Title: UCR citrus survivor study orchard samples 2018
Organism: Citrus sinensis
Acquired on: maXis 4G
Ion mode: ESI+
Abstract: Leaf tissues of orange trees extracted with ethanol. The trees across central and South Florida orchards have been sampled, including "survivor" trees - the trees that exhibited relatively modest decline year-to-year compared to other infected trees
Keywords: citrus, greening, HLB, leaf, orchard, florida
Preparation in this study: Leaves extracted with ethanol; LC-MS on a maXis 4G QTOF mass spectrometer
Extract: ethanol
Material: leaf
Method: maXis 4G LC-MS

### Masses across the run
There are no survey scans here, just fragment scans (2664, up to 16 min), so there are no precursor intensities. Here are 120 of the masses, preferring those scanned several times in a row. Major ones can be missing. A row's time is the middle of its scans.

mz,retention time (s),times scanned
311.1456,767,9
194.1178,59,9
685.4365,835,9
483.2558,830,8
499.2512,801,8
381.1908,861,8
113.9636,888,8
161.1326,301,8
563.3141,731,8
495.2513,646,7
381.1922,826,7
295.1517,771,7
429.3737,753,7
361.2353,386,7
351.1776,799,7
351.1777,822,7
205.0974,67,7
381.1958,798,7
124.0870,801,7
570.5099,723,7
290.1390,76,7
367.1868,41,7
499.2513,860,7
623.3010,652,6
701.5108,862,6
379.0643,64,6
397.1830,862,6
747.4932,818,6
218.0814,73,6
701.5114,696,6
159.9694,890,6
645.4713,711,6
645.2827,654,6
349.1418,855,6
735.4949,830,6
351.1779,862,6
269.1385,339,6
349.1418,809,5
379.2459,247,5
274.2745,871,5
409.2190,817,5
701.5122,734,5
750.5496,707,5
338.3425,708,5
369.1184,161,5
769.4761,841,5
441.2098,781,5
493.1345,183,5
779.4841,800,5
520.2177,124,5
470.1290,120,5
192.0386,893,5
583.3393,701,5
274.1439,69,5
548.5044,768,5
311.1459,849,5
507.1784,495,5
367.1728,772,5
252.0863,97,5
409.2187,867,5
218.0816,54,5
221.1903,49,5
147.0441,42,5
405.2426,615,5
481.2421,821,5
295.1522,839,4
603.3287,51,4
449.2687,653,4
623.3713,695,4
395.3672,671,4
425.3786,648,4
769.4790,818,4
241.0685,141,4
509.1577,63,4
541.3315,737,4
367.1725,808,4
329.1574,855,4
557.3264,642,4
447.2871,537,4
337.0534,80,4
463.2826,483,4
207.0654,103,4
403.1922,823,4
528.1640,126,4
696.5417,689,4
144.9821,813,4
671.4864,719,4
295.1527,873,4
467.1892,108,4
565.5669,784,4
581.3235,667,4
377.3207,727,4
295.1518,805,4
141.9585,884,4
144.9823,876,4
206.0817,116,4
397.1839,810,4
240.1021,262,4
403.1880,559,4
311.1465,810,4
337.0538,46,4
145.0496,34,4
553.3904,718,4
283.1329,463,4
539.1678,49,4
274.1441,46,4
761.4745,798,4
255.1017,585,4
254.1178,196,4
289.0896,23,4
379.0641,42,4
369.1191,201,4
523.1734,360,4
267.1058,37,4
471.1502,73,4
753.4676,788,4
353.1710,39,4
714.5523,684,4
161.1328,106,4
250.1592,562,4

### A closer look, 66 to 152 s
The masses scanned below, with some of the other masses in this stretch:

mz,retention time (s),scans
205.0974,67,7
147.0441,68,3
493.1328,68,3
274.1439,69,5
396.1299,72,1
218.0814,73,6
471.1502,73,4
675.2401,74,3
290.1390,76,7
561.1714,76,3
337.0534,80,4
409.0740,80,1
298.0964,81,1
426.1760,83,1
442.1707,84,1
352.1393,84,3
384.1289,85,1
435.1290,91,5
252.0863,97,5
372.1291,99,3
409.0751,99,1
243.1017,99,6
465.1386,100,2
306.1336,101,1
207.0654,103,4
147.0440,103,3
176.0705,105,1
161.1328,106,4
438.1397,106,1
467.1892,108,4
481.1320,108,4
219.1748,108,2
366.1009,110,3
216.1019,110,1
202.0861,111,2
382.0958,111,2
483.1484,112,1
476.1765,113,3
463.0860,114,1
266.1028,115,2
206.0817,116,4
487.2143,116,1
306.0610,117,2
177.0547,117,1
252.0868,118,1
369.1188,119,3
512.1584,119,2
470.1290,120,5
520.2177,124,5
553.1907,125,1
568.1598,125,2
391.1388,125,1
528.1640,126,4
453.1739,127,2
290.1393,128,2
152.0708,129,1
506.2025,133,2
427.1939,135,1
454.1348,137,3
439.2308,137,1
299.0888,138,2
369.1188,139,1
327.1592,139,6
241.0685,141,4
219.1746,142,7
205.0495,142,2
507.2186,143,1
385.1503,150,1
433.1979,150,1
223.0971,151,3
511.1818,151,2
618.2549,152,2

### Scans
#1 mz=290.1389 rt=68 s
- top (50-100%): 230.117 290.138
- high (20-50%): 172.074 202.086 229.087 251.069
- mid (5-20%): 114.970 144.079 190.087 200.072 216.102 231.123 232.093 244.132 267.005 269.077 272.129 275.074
C16H20NO4+; most likely C16H19NO4 as [M+H]+. No structure assigned. (p = 0.97). Class: Quinolines and derivatives.
Peaks:
  290.138 C16H20NO4+ precursor
  272.129 C16H18NO3+
  244.132 C15H18NO2+
  230.117 C14H16NO2+
  229.087 C14H13O3+
  216.102 C13H14NO2+
  202.086 C12H12NO2+
  190.087 C11H12NO2+

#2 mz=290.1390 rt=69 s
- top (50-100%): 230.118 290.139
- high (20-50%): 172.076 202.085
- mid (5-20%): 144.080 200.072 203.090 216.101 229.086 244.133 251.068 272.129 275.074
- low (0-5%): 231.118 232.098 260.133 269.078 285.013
C16H20NO4+; most likely C16H19NO4 as [M+H]+. No structure assigned. (p = 0.96). Class: Quinolines and derivatives.
Peaks:
  290.139 C16H20NO4+ precursor
  272.129 C16H18NO3+
  244.133 C15H18NO2+
  230.118 C14H16NO2+
  229.086 C14H13O3+
  216.101 C13H14NO2+
  202.085 C12H12NO2+
  172.076 C11H10NO+
  144.080 C10H10N+

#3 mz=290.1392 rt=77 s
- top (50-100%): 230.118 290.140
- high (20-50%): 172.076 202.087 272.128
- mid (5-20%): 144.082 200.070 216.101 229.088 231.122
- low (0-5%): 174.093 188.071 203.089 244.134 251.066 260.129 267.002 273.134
C16H20NO4+; most likely C16H19NO4 as [M+H]+. No structure assigned. (p = 0.97). Class: Quinolines and derivatives.
Peaks:
  290.140 C16H20NO4+ precursor
  272.128 C16H18NO3+
  260.129 C15H18NO3+
  244.134 C15H18NO2+
  230.118 C14H16NO2+
  216.101 C13H14NO2+
  202.087 C12H12NO2+
  200.070 C12H10NO2+
  188.071 C11H10NO2+
  172.076 C11H10NO+
  144.082 C10H10N+

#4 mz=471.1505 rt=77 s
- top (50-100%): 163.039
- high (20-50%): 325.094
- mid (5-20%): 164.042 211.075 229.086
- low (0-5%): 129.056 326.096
C21H27O12+; most likely C21H26O12 as [M+H]+. No structure assigned. (p = 0.96).
Possible structures for C21H26O12 [M+H]+ (probability):
  CC1OC(OCC2OC(Oc3ccc4ccc(=O)oc4c3)C(O)C(O)C2O)C(O)C(O)C1O 0.43
  CC1OC(OC2C(Oc3ccc4ccc(=O)oc4c3)OC(CO)C(O)C2O)C(O)C(O)C1O 0.06
  not listed 0.51
Peaks:
  229.086 C14H13O3+
  211.075 C14H11O2+
  163.039 C9H7O3+

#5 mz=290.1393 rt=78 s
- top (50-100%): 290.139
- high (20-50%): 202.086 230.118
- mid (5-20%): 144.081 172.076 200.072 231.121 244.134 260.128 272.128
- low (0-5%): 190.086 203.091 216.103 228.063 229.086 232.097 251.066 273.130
C16H20NO4+; most likely C16H19NO4 as [M+H]+. No structure assigned. (p = 0.97). Class: Quinolines and derivatives.
Peaks:
  290.139 C16H20NO4+ precursor
  272.128 C16H18NO3+
  260.128 C15H18NO3+
  244.134 C15H18NO2+
  232.097 C13H14NO3+
  230.118 C14H16NO2+
  229.086 C14H13O3+
  202.086 C12H12NO2+
  190.086 C11H12NO2+
  172.076 C11H10NO+
  144.081 C10H10N+

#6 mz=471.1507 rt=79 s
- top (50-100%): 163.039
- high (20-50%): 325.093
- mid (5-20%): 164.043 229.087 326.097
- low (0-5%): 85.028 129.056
C21H27O12+; most likely C21H26O12 as [M+H]+. No structure assigned. (p = 0.98).
Possible structures for C21H26O12 [M+H]+ (probability):
  CC1OC(OCC2OC(Oc3ccc4ccc(=O)oc4c3)C(O)C(O)C2O)C(O)C(O)C1O 0.43
  CC1OC(OC2C(Oc3ccc4ccc(=O)oc4c3)OC(CO)C(O)C2O)C(O)C(O)C1O 0.06
  not listed 0.51
Peaks:
  229.087 C14H13O3+
  163.039 C9H7O3+
  85.028 C4H5O2+

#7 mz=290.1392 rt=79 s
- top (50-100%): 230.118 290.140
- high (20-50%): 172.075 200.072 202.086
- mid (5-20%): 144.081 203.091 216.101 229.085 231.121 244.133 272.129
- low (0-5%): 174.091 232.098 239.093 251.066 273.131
C16H20NO4+; most likely C16H19NO4 as [M+H]+. No structure assigned. (p = 0.98). Class: Quinolines and derivatives.
Peaks:
  290.140 C16H20NO4+ precursor
  244.133 C15H18NO2+
  232.098 C13H14NO3+
  230.118 C14H16NO2+
  229.085 C14H13O3+
  216.101 C13H14NO2+
  202.086 C12H12NO2+
  174.091 C11H12NO+
  172.075 C11H10NO+
  144.081 C10H10N+

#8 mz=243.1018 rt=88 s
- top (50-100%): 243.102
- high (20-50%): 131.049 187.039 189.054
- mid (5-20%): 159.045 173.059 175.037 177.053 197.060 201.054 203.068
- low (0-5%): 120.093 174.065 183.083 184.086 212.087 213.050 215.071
The ion is C15H15O3+. (p = 1.00). Class: Coumarins and derivatives.
Peaks:
  243.102 C15H15O3+ precursor
  215.071 C13H11O3+
  201.054 C12H9O3+
  197.060 C13H9O2+
  189.054 C11H9O3+
  187.039 C11H7O3+
  173.059 C11H9O2+
  159.045 C10H7O2+
  131.049 C9H7O+

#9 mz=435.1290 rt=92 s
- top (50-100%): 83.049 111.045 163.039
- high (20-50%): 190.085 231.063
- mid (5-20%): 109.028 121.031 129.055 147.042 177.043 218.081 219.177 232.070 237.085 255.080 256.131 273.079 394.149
The ion is C21H23O10+. (p = 0.95).
Peaks:
  255.080 C19H11O+
  163.039 C9H7O3+
  129.055 C6H9O3+
  111.045 C6H7O2+
  109.028 C6H5O2+
  83.049 C5H7O+

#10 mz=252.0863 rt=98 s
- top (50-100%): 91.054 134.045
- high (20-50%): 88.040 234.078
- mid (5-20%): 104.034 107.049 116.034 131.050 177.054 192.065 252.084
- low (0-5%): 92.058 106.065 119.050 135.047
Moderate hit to Phenylacetylaspartic acid, O=C(O)CC(NC(=O)Cc1ccccc1)C(=O)O; C12H13NO5 as [M+H]+. The formula is firmer than the structure. Belongs to Organic acids and derivatives / Carboxylic acids and derivatives.
Peaks:
  252.084 C12H14NO5+ precursor
  134.045 C4H8NO4+
  116.034 C4H6NO3+
  91.054 C7H7+
  88.040 C3H6NO2+

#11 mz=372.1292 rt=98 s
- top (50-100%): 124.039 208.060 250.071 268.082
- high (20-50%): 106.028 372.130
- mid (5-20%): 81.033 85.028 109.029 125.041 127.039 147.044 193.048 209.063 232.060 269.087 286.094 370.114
C16H22NO9+; most likely C16H21NO9 as [M+H]+. No structure assigned. (p = 0.96).
Possible structures for C16H21NO9 [M+H]+ (probability):
  CC(C)(OC1OC(COC(=O)c2cccnc2)C(O)C(O)C1O)C(=O)O (in silico) 0.13
  not listed 0.87
Peaks:
  372.130 C16H22NO9+ precursor
  268.082 C12H14NO6+
  250.071 C12H12NO5+
  208.060 C10H10NO4+
  147.044 C9H7O2+
  127.039 C6H7O3+
  124.039 C6H6NO2+
  106.028 C6H4NO+
  85.028 C4H5O2+
  81.033 C5H5O+

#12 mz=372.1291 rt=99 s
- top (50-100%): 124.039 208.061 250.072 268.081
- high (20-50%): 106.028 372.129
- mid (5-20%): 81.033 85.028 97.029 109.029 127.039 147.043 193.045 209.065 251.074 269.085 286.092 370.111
C16H22NO9+; most likely C16H21NO9 as [M+H]+. No structure assigned. (p = 0.96).
Possible structures for C16H21NO9 [M+H]+ (probability):
  CC(C)(OC1OC(COC(=O)c2cccnc2)C(O)C(O)C1O)C(=O)O (in silico) 0.13
  not listed 0.87
Peaks:
  372.129 C16H22NO9+ precursor
  286.092 C12H16NO7+
  268.081 C12H14NO6+
  250.072 C12H12NO5+
  208.061 C10H10NO4+
  147.043 C9H7O2+
  127.039 C6H7O3+
  124.039 C6H6NO2+
  109.029 C6H5O2+
  106.028 C6H4NO+
  97.029 C5H5O2+
  85.028 C4H5O2+
  81.033 C5H5O+

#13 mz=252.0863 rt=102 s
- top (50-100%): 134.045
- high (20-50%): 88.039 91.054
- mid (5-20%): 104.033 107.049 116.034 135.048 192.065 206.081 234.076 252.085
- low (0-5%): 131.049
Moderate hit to Phenylacetylaspartic acid, O=C(O)CC(NC(=O)Cc1ccccc1)C(=O)O; C12H13NO5 as [M+H]+. The formula is firmer than the structure. Compound class: Organic acids and derivatives / Carboxylic acids and derivatives.
Peaks:
  252.085 C12H14NO5+ precursor
  234.076 C12H12NO4+
  206.081 C11H12NO3+
  134.045 C4H8NO4+
  116.034 C4H6NO3+
  91.054 C7H7+
  88.039 C3H6NO2+

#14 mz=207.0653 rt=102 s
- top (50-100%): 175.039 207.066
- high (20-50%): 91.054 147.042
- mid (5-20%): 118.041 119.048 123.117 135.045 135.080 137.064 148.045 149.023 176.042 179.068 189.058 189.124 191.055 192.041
The ion is C11H11O4+. (p = 1.00).
Peaks:
  207.066 C11H11O4+ precursor
  192.041 C10H8O4+•
  175.039 C10H7O3+
  149.023 C8H5O3+
  135.080 C9H11O+
  135.045 C8H7O2+
  91.054 C7H7+

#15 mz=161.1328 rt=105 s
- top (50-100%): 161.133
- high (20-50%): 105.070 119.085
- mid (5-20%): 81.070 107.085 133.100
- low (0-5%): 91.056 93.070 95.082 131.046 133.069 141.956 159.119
The ion is C12H17+. (p = 0.99).
Peaks:
  161.133 C12H17+ precursor
  133.100 C10H13+
  119.085 C9H11+
  107.085 C8H11+
  105.070 C8H9+
  93.070 C7H9+
  81.070 C6H9+

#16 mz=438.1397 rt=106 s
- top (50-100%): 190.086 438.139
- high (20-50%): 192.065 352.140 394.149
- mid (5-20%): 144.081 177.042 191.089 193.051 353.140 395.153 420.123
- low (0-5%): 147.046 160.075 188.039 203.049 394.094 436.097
Losses from the precursor: CO2 to 394.149, C3H2O3 to 352.140. Small ions: 144.081 C10H10N+.

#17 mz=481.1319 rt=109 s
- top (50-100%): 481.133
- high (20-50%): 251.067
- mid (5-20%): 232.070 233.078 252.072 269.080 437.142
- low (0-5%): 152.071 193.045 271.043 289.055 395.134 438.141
C20H26NaO12+; most likely C20H26O12 as [M+Na]+. No structure assigned. (p = 0.92).
Possible structures for C20H26O12 [M+Na]+ (probability):
  COc1cc(C=CCO)cc(OC)c1OC1OC(COC(=O)CC(=O)O)C(O)C(O)C1O (in silico) 0.12
  not listed 0.88
Peaks:
  481.133 C20H26NaO12+ precursor
  437.142 C19H26NaO10+
  395.134 C19H23O9+
  289.055 C11H13O9+
  271.043 C9H12NaO8+
  251.067 C14H12NaO3+
  233.078 C11H14NaO4+
  232.070 C11H13NaO4+•

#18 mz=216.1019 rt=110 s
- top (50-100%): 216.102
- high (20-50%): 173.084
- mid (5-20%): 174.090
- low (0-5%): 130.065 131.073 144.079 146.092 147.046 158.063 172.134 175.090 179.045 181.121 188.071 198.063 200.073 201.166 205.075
C13H14NO2+; most likely C13H13NO2 as [M+H]+. No structure assigned.

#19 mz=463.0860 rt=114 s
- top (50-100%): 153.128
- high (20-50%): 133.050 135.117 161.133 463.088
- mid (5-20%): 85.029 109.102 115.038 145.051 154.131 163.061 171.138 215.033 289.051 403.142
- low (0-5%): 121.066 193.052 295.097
Tentative formulas, best first: C15H20N4O11P+, score 0.22. Small ions: 171.138 C10H19O2+, 161.133 C12H17+, 153.128 C10H17O+, 145.051 C7H5N4+, 133.050 C5H9O4+, 85.029 C4H5O2+.

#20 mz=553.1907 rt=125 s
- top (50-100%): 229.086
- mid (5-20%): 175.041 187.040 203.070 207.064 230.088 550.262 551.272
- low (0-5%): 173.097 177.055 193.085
Tentative composition C26H33O13+. (p = 0.69).
Possible structures for C26H32O13 [M+H]+ (probability):
  Resveratrol 3,4'-diglucoside, OCC1OC(Oc2ccc(C=Cc3cc(O)cc(OC4OC(CO)C(O)C(O)C4O)c3)cc2)C(O)C(O)C1O 0.04
  OCC1OC(Oc2cc(C=Cc3ccc(O)cc3)cc(OC3OC(CO)C(O)C(O)C3O)c2)C(O)C(O)C1O 0.04
  OCC1OC(OC2C(CO)OC(Oc3cc(O)cc(C=Cc4ccc(O)cc4)c3)C(O)C2O)C(O)C(O)C1O 0.03
  not listed 0.89
Peaks:
  229.086 C14H13O3+
  207.064 C11H11O4+
  203.070 C12H11O3+
  193.085 C11H13O3+
  177.055 C10H9O3+
  173.097 C12H13O+

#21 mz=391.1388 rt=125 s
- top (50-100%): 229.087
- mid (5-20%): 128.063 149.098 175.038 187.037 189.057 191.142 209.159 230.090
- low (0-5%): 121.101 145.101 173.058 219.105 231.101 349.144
C20H23O8+; most likely C20H22O8 as [M+H]+. No structure assigned. (p = 0.89).
Peaks:
  231.101 C14H15O3+
  229.087 C14H13O3+
  175.038 C10H7O3+
  145.101 C11H13+
  121.101 C9H13+

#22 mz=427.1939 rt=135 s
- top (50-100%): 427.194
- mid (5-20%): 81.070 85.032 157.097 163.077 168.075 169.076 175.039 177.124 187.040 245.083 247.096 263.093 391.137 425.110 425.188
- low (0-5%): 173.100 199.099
The ion is C19H32NaO9+. Another ion of the same compound would help confirm this.

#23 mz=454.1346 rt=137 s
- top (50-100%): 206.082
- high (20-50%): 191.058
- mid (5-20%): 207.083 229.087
Tentative composition C20H24NO11+. (p = 0.81).
Peaks:
  229.087 C14H13O3+
  206.082 C11H12NO3+
  191.058 C10H9NO3+•

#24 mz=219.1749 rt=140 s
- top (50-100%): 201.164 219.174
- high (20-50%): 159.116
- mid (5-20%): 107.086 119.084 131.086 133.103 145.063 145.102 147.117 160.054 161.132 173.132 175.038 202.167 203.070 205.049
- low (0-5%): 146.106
The ion is C15H23O+. This scan alone may not settle the call. (p = 0.98).
Peaks:
  219.174 C15H23O+ precursor
  201.164 C15H21+
  173.132 C13H17+
  161.132 C12H17+
  159.116 C12H15+
  147.117 C11H15+
  131.086 C10H11+
  107.086 C8H11+

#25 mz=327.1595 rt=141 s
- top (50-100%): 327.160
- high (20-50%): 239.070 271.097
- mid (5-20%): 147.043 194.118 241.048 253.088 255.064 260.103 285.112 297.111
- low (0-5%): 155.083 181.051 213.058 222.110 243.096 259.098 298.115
C20H23O4+; most likely C20H22O4 as [M+H]+. No structure assigned. (p = 0.87).
Possible structures for C20H22O4 [M+H]+ (probability):
  Dentatin, C=CC(C)(C)c1c2c(c(OC)c3ccc(=O)oc13)C=CC(C)(C)O2 0.24
  C=CCc1cc(OC)c(O)c(-c2cc(CC=C)c(O)c(OC)c2)c1 0.10
  CC=CCc1c(C=Cc2ccc(O)c(OC)c2)cc(O)cc1OC 0.09
  not listed 0.57
Peaks:
  297.111 C18H17O4+
  285.112 C17H17O4+
  271.097 C16H15O4+
  255.064 C15H11O4+
  241.048 C14H9O4+
  239.070 C15H11O3+

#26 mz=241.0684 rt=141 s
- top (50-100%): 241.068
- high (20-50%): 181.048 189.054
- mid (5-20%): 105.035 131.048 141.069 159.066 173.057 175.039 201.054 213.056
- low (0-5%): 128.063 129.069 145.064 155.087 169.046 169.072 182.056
Tentatively triacetin, CC(=O)OCC(COC(C)=O)OC(C)=O (C9H14O6, [M+Na]+).

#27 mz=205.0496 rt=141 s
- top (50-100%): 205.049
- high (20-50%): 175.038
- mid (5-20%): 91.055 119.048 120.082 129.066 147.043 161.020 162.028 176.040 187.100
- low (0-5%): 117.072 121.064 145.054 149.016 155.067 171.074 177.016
Losses from the precursor: CH2O to 175.038, C3H2O3 to 119.048. Small ions: 91.055 C7H7+.

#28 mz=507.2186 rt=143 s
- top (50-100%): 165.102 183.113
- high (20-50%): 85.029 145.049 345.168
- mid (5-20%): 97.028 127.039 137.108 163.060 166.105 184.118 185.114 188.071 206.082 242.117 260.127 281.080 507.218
C21H35N2O12+; most likely C21H34N2O12 as [M+H]+. No structure assigned. (p = 0.72).
Peaks:
  507.218 C21H35N2O12+ precursor
  260.127 C15H18NO3+
  242.117 C15H16NO2+
  206.082 C11H12NO3+
  188.071 C11H10NO2+
  183.113 C9H15N2O2+
  165.102 C9H13N2O+
  163.060 C6H11O5+
  145.049 C6H9O4+
  137.108 C8H13N2+
  127.039 C6H7O3+
  97.028 C5H5O2+
  85.029 C4H5O2+

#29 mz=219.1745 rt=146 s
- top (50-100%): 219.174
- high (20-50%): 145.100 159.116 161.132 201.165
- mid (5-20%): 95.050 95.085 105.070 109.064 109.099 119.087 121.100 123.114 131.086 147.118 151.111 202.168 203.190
The ion is C15H23O+.

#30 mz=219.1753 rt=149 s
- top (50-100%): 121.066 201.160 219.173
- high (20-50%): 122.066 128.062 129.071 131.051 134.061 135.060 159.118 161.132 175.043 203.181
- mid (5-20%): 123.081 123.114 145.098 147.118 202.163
The ion is C15H23O+. This scan alone may not settle the call. Much of the strong signal is not assigned to this ion.

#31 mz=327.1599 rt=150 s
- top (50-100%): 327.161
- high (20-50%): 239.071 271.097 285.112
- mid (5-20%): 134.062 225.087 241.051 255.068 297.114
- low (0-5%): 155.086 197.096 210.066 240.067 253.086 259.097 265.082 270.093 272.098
The ion is C20H23O4+. This scan alone may not settle the call.

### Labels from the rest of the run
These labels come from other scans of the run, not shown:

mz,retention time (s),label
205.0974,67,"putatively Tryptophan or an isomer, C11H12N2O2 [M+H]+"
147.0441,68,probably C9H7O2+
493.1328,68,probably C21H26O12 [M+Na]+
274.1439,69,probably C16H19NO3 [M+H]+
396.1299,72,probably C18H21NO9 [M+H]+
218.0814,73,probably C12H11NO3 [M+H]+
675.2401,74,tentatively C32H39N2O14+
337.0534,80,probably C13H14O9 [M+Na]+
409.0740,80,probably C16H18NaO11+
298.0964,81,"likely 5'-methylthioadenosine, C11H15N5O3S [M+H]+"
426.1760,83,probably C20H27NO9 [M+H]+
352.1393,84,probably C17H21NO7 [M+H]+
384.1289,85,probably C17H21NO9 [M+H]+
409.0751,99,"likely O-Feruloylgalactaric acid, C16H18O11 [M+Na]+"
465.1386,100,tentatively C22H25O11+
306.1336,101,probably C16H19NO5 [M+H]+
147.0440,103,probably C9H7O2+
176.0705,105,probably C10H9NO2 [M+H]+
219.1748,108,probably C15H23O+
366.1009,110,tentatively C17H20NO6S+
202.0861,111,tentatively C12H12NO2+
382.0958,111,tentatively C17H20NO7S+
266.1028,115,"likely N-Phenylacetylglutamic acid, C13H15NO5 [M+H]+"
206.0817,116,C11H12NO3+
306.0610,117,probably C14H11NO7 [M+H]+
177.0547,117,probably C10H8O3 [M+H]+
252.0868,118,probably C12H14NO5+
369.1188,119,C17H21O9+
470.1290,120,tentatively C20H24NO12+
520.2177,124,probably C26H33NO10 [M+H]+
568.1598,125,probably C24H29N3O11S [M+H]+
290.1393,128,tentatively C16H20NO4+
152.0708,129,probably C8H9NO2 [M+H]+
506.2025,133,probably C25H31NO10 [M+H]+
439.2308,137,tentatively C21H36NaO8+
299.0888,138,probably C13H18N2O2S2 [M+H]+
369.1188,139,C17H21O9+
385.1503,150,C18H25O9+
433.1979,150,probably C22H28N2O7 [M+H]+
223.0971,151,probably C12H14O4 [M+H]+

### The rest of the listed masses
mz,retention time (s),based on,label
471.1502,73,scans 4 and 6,probably C21H26O12 [M+H]+
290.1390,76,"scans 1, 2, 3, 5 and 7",probably C16H19NO4 [M+H]+
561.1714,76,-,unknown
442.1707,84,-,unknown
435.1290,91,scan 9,C21H23O10+
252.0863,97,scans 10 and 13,"tentatively Phenylacetylaspartic acid or an isomer, C12H13NO5 [M+H]+"
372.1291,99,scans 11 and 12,probably C16H21NO9 [M+H]+
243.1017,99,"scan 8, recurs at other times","C15H15O3+ (perhaps background, or a peak's tail)"
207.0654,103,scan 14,C11H11O4+
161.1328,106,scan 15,C12H17+
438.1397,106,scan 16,unknown
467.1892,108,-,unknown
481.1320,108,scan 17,probably C20H26O12 [M+Na]+
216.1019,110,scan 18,probably C13H13NO2 [M+H]+
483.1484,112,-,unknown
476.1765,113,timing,probably [M+NH4]+ of the molecule that gives 481.1320 (C20H26O12)
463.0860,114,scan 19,unknown
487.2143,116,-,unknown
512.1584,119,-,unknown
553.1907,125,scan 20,tentatively C26H33O13+
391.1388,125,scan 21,probably C20H22O8 [M+H]+
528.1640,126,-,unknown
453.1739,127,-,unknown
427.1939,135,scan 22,probably C19H32NaO9+
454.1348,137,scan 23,tentatively C20H24NO11+
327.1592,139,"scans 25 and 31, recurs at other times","probably C20H22O4 [M+H]+ (perhaps background, or a peak's tail)"
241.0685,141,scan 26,"tentatively triacetin, C9H14O6 [M+Na]+"
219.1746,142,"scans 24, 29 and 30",probably C15H23O+
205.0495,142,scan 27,unknown
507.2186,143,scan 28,probably C21H34N2O12 [M+H]+
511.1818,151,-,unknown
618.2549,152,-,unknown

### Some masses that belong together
- At 108 s, 2 masses probably come from one molecule, C20H26O12: 481.1320 [M+Na]+ and 476.1765 [M+NH4]+.